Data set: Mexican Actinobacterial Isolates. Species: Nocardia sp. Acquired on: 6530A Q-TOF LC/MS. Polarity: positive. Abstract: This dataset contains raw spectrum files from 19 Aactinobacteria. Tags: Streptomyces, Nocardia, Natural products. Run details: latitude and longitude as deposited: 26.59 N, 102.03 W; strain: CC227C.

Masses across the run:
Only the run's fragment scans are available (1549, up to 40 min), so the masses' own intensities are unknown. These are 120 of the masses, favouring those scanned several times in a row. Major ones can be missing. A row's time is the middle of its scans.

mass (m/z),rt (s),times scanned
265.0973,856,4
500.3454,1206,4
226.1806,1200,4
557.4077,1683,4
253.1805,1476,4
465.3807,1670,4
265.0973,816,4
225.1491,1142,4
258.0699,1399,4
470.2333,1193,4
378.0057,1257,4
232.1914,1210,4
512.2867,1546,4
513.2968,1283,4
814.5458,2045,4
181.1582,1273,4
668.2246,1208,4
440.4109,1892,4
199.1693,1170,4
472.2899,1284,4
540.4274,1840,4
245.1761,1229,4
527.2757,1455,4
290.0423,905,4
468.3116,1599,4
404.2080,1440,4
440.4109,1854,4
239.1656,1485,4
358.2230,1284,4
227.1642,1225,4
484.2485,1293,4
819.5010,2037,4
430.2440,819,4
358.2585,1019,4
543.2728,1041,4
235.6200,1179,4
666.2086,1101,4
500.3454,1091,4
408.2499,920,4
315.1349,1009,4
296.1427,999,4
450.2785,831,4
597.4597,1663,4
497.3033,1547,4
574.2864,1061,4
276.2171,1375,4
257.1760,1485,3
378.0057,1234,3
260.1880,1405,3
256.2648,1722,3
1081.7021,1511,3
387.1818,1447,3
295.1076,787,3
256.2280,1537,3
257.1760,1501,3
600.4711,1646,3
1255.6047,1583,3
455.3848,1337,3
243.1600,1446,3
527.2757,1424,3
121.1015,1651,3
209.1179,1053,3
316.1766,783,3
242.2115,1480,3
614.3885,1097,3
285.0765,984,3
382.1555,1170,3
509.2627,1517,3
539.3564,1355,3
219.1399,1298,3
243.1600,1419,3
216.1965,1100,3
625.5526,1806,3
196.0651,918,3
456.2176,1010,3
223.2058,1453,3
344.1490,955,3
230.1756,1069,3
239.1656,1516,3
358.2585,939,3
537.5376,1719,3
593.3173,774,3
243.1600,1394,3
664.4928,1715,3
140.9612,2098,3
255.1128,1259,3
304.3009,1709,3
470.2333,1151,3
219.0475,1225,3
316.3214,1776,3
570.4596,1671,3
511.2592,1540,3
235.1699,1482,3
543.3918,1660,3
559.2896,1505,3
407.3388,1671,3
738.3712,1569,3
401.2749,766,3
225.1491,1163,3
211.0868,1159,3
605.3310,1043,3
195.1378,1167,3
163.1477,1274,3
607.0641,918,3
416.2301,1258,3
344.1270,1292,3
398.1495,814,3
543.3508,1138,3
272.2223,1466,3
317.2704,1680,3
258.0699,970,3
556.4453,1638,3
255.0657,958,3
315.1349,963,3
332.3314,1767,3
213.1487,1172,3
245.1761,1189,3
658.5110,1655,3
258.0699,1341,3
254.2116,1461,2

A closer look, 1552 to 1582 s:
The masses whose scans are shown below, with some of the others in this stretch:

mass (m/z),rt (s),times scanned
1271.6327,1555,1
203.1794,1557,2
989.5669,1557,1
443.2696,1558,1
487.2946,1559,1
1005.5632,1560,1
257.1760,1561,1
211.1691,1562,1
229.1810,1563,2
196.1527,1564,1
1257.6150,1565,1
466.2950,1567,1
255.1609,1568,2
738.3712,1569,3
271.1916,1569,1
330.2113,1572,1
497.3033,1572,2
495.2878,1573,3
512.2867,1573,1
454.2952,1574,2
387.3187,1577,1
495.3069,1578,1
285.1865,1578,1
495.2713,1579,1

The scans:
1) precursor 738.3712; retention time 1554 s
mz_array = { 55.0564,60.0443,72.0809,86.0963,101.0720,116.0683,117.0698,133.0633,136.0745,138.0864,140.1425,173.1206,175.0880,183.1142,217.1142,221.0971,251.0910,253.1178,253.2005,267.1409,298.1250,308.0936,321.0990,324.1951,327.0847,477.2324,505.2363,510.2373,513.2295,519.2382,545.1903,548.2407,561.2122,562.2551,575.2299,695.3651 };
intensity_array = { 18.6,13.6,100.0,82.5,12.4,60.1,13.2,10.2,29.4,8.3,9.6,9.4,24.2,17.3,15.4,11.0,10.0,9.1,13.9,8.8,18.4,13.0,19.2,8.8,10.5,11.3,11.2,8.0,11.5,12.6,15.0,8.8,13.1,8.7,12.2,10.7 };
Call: Precursor loses HNCO to 695.3651. Fragments with one fitting formula: 140.1425 C9H18N+, 101.0720 C4H9N2O+, 86.0963 C5H12N+, 72.0809 C4H10N+, 60.0443 C2H6NO+. No formula scored well. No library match.

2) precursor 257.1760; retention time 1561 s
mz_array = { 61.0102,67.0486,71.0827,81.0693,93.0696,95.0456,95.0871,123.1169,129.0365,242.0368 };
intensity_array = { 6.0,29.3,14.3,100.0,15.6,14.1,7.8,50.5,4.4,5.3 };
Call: Fragments with one fitting formula: 95.0871 C7H11+. Tentative formulas, best first: C14H25O4+, score 0.46; C15H21N4+, score 0.12. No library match.

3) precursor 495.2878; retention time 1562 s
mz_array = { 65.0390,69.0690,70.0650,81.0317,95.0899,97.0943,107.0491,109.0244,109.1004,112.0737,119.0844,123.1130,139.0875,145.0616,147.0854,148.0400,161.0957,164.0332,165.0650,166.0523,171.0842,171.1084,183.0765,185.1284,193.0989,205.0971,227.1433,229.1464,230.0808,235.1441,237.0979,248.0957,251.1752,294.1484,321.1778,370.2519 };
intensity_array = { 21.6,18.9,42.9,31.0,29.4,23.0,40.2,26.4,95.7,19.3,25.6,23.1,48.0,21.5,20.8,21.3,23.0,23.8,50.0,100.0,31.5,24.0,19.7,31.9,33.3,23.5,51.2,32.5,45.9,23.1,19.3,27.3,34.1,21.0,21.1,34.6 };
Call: Fragments with one fitting formula: 70.0650 C4H8N+, 69.0690 C5H9+, 65.0390 C5H5+. Tentative formulas, best first: C26H43N2O5S+, score 0.11. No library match.

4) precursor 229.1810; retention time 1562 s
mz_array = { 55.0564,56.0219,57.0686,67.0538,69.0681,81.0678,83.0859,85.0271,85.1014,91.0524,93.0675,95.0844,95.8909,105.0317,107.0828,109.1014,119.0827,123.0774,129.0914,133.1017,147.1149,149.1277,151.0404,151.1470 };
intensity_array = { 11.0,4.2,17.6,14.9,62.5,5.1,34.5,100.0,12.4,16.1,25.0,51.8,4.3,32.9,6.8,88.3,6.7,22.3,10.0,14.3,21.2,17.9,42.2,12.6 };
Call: Best ion formula, uncertain: C13H25O3+.
Annotated peaks: 57.0686: C4H9+ (loss of C9H16O3); 67.0538: C5H7+ (loss of C8H18O3); 69.0681: C5H9+ (loss of C8H16O3); 83.0859: C6H11+ (loss of C7H14O3); 85.0271: C4H5O2+ (loss of C9H20O); 85.1014: C6H13+ (loss of C7H12O3); 91.0524: C7H7+; 95.0844: C7H11+ (loss of C6H14O3); 109.1014: C8H13+ (loss of C5H12O3); 129.0914: C7H13O2+ (loss of C6H12O); 133.1017: C10H13+; 147.1149: C11H15+; 151.1470: C11H19+ (loss of C2H6O3)

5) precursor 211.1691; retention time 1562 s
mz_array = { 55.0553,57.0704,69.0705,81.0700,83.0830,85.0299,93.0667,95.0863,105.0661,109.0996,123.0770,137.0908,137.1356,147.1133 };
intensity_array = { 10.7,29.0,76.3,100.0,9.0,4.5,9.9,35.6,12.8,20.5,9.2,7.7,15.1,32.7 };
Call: Likely formula C13H22O2 ([M+H]+, ion C13H23O2+).
Candidates for C13H22O2 [M+H]+, with the chance of each: 0.32 1,5-Dimethyl-1-vinylhex-4-enyl propionate, C=CC(C)(CCC=C(C)C)OC(=O)CC; 0.10 Neryl propionate, CCC(=O)OCC=C(C)CCC=C(C)C; 0.03 methyl 3-(3,3-dimethyl-2-bicyclo[2.2.1]heptanyl)propanoate, COC(=O)CCC1C2CCC(C2)C1(C)C; 0.55 none of these
Annotated peaks: 55.0553: C4H7+ (loss of C9H16O2); 57.0704: C4H9+ (loss of C9H14O2); 69.0705: C5H9+ (loss of C8H14O2); 81.0700: C6H9+ (loss of C7H14O2); 85.0299: C4H5O2+ (loss of C9H18); 95.0863: C7H11+ (loss of C6H12O2); 109.0996: C8H13+ (loss of C5H10O2)

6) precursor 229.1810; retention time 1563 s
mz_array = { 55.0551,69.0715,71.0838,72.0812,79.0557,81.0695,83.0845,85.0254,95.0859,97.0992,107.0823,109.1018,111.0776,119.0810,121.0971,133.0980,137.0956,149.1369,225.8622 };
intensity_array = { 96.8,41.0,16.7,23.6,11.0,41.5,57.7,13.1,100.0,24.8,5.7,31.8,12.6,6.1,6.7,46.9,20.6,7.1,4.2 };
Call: Best ion formula, uncertain: C13H25O3+.
Annotated peaks: 55.0551: C4H7+ (loss of C9H18O3); 69.0715: C5H9+ (loss of C8H16O3); 71.0838: C5H11+ (loss of C8H14O3); 79.0557: C6H7+; 81.0695: C6H9+ (loss of C7H16O3); 83.0845: C6H11+ (loss of C7H14O3); 95.0859: C7H11+ (loss of C6H14O3); 97.0992: C7H13+ (loss of C6H12O3); 109.1018: C8H13+ (loss of C5H12O3)

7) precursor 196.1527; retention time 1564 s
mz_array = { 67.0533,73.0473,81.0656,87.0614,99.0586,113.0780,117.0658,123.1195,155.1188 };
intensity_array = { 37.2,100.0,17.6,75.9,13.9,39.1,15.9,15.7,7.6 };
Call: Likely siloxane background ion.

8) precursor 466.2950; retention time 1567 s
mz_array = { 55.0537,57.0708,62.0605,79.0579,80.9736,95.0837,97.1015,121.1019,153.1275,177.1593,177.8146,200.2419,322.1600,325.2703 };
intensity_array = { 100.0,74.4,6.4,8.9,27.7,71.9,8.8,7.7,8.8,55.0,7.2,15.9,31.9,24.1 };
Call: The ion is C22H45NO7P+. Likely class: Glycerophospholipids. This scan alone may not settle the call.
Annotated peaks: 55.0537: C4H7+; 57.0708: C4H9+; 62.0605: C2H8NO+; 80.9736: H2O3P+; 95.0837: C7H11+; 97.1015: C7H13+; 121.1019: C9H13+; 153.1275: C10H17O+; 325.2703: C20H37O3+ (loss of C2H8NO4P)

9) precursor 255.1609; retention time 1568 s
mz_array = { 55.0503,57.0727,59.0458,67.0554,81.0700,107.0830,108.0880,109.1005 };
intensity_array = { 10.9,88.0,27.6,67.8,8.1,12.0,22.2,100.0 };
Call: Precursor loses C6H10O4 to 109.1005. Fragments with one fitting formula: 67.0554 C5H7+. No formula scored well. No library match.

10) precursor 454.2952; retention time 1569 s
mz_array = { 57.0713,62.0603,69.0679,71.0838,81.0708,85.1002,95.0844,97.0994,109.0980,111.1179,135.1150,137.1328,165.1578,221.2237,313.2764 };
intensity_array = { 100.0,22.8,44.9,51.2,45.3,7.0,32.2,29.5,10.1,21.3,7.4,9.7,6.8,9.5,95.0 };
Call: lysophosphatidylethanolamine; LPE 16:0; C21H44NO7P; [M+H]+. Branching and the place of the chain on the backbone are not determined.
Annotated peaks: 57.0713: C4H9+; 62.0603: C2H8NO+; 69.0679: C5H9+; 71.0838: C5H11+; 81.0708: C6H9+; 85.1002: C6H13+; 95.0844: C7H11+; 97.0994: C7H13+; 111.1179: C8H15+; 135.1150: C10H15+; 137.1328: C10H17+; 221.2237: C16H29+; 313.2764: C19H37O3+ (loss of C2H8NO4P)

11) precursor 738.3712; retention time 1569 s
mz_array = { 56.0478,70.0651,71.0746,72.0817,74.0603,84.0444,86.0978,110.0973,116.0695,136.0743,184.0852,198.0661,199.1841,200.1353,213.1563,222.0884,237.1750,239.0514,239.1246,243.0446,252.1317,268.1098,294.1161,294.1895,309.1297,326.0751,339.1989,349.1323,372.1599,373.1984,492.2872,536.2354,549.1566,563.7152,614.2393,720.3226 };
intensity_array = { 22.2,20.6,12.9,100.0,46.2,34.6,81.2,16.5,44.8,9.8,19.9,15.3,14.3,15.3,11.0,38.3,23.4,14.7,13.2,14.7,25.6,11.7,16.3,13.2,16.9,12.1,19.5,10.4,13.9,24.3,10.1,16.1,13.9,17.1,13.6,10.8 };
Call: Fragments with one fitting formula: 116.0695 C5H10NO2+, 110.0973 C7H12N+, 86.0978 C5H12N+, 74.0603 C3H8NO+, 72.0817 C4H10N+, 70.0651 C4H8N+, 56.0478 C3H6N+. No formula scored well. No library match.

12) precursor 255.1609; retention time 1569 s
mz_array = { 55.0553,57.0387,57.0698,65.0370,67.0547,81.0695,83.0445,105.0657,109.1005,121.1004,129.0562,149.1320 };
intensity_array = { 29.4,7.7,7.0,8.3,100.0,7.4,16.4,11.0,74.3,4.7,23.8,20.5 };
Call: Tentative formulas, best first: C15H19N4+, score 0.62; C14H23O4+, score 0.36. The first would be C15H18N4 as [M+H]+. Under C15H19N4+: fragments: 149.1320 C11H17+, 121.1004 C9H13+, 109.1005 C8H13+, 81.0695 C6H9+, 67.0547 C5H7+, 65.0370 C5H5+, 57.0698 C4H9+, 55.0553 C4H7+. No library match.

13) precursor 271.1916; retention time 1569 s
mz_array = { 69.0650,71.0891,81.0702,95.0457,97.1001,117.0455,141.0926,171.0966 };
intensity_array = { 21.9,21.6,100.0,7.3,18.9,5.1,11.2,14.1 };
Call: Fragments with one fitting formula: 141.0926 C8H13O2+, 97.1001 C7H13+, 81.0702 C6H9+. Tentative formulas, best first: C15H27O4+, score 0.43. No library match.

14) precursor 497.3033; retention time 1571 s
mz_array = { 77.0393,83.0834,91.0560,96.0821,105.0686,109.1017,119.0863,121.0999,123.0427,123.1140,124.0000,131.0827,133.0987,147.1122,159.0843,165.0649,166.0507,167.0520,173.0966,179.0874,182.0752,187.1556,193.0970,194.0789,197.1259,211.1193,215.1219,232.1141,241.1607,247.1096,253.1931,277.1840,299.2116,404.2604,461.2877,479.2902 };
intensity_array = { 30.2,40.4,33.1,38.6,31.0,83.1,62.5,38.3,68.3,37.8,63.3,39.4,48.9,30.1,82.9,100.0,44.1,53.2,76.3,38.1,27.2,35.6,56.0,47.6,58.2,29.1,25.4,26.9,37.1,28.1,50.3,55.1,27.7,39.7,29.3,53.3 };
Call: Precursor loses H2O to 479.2902. Fragments with one fitting formula: 109.1017 C8H13+, 96.0821 C6H10N+. No formula scored well. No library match.

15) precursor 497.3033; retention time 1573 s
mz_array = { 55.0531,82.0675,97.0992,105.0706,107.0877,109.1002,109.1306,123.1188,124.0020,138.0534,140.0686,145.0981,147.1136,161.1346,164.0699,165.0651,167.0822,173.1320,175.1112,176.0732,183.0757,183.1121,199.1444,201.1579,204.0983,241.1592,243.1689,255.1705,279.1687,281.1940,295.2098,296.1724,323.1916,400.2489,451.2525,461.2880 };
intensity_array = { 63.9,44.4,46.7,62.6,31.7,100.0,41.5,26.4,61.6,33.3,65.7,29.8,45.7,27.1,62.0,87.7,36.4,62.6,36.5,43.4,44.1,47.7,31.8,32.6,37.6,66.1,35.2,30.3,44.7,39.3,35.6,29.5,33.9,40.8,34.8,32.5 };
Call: Fragments with one fitting formula: 97.0992 C7H13+, 55.0531 C4H7+. Tentative formulas, best first: C26H45N2O5S+, score 0.14. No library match.

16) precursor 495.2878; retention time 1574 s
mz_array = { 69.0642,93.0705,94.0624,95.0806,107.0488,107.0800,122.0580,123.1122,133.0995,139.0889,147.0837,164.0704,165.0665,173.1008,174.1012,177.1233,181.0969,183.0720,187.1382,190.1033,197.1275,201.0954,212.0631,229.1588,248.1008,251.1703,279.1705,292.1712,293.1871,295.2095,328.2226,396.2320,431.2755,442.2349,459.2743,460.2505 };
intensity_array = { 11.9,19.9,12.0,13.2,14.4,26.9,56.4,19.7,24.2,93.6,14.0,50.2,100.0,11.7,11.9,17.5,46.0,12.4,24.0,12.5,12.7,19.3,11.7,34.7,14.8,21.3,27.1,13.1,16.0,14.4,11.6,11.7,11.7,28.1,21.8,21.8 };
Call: Precursor loses H2O + NH3 to 460.2505. Fragments with one fitting formula: 107.0800 C3H11N2O2+, 93.0705 C7H9+. No formula scored well. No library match.

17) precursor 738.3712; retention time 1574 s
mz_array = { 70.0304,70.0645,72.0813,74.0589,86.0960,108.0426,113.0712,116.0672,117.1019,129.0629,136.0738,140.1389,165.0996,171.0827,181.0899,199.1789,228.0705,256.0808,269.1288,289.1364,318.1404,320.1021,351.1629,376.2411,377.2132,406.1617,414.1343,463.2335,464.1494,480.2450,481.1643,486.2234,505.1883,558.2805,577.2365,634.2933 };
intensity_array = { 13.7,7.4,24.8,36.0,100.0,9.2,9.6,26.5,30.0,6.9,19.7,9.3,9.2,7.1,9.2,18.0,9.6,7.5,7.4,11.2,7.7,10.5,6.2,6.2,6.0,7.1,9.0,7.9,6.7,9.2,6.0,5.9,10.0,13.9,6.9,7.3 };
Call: Fragments with one fitting formula: 117.1019 C5H13N2O+, 86.0960 C5H12N+, 74.0589 C3H8NO+, 72.0813 C4H10N+, 70.0645 C4H8N+, 70.0304 C3H4NO+. No formula scored well. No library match.

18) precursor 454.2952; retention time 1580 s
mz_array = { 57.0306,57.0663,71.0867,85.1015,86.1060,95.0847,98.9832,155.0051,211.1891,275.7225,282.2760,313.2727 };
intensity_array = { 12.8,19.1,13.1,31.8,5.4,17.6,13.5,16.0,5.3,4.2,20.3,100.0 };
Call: LPE 16:0, C21H44NO7P, [M+H]+; lysophosphatidylethanolamine by its class-specific fragments. Branching and the place of the chain on the backbone are not determined.
Annotated peaks: 71.0867: C5H11+; 85.1015: C6H13+; 95.0847: C7H11+; 98.9832: H4O4P+; 282.2760: C18H36NO+ (loss of C3H9O6P); 313.2727: C19H37O3+ (loss of C2H8NO4P)

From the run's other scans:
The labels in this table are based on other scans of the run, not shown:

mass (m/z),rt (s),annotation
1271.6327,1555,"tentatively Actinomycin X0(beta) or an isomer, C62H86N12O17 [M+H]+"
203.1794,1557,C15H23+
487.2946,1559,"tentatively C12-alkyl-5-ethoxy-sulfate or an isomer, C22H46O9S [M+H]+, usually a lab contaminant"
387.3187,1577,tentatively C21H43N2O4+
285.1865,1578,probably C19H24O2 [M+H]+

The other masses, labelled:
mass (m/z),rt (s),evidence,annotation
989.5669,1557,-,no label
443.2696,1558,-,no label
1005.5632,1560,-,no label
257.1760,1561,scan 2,no label
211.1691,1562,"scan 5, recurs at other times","probably C13H22O2 [M+H]+ (perhaps background, or a peak's tail)"
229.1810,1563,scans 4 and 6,tentatively C13H25O3+
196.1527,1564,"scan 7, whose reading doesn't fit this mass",no label
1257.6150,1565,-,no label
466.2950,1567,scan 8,probably C22H45NO7P+
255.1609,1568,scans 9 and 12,no label
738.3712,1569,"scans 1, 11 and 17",no label
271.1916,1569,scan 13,no label
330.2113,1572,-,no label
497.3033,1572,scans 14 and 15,no label
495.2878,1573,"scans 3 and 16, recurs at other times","no label (perhaps background, or a peak's tail)"
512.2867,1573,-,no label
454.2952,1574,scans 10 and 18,"LPE 16:0, C21H44NO7P [M+H]+"
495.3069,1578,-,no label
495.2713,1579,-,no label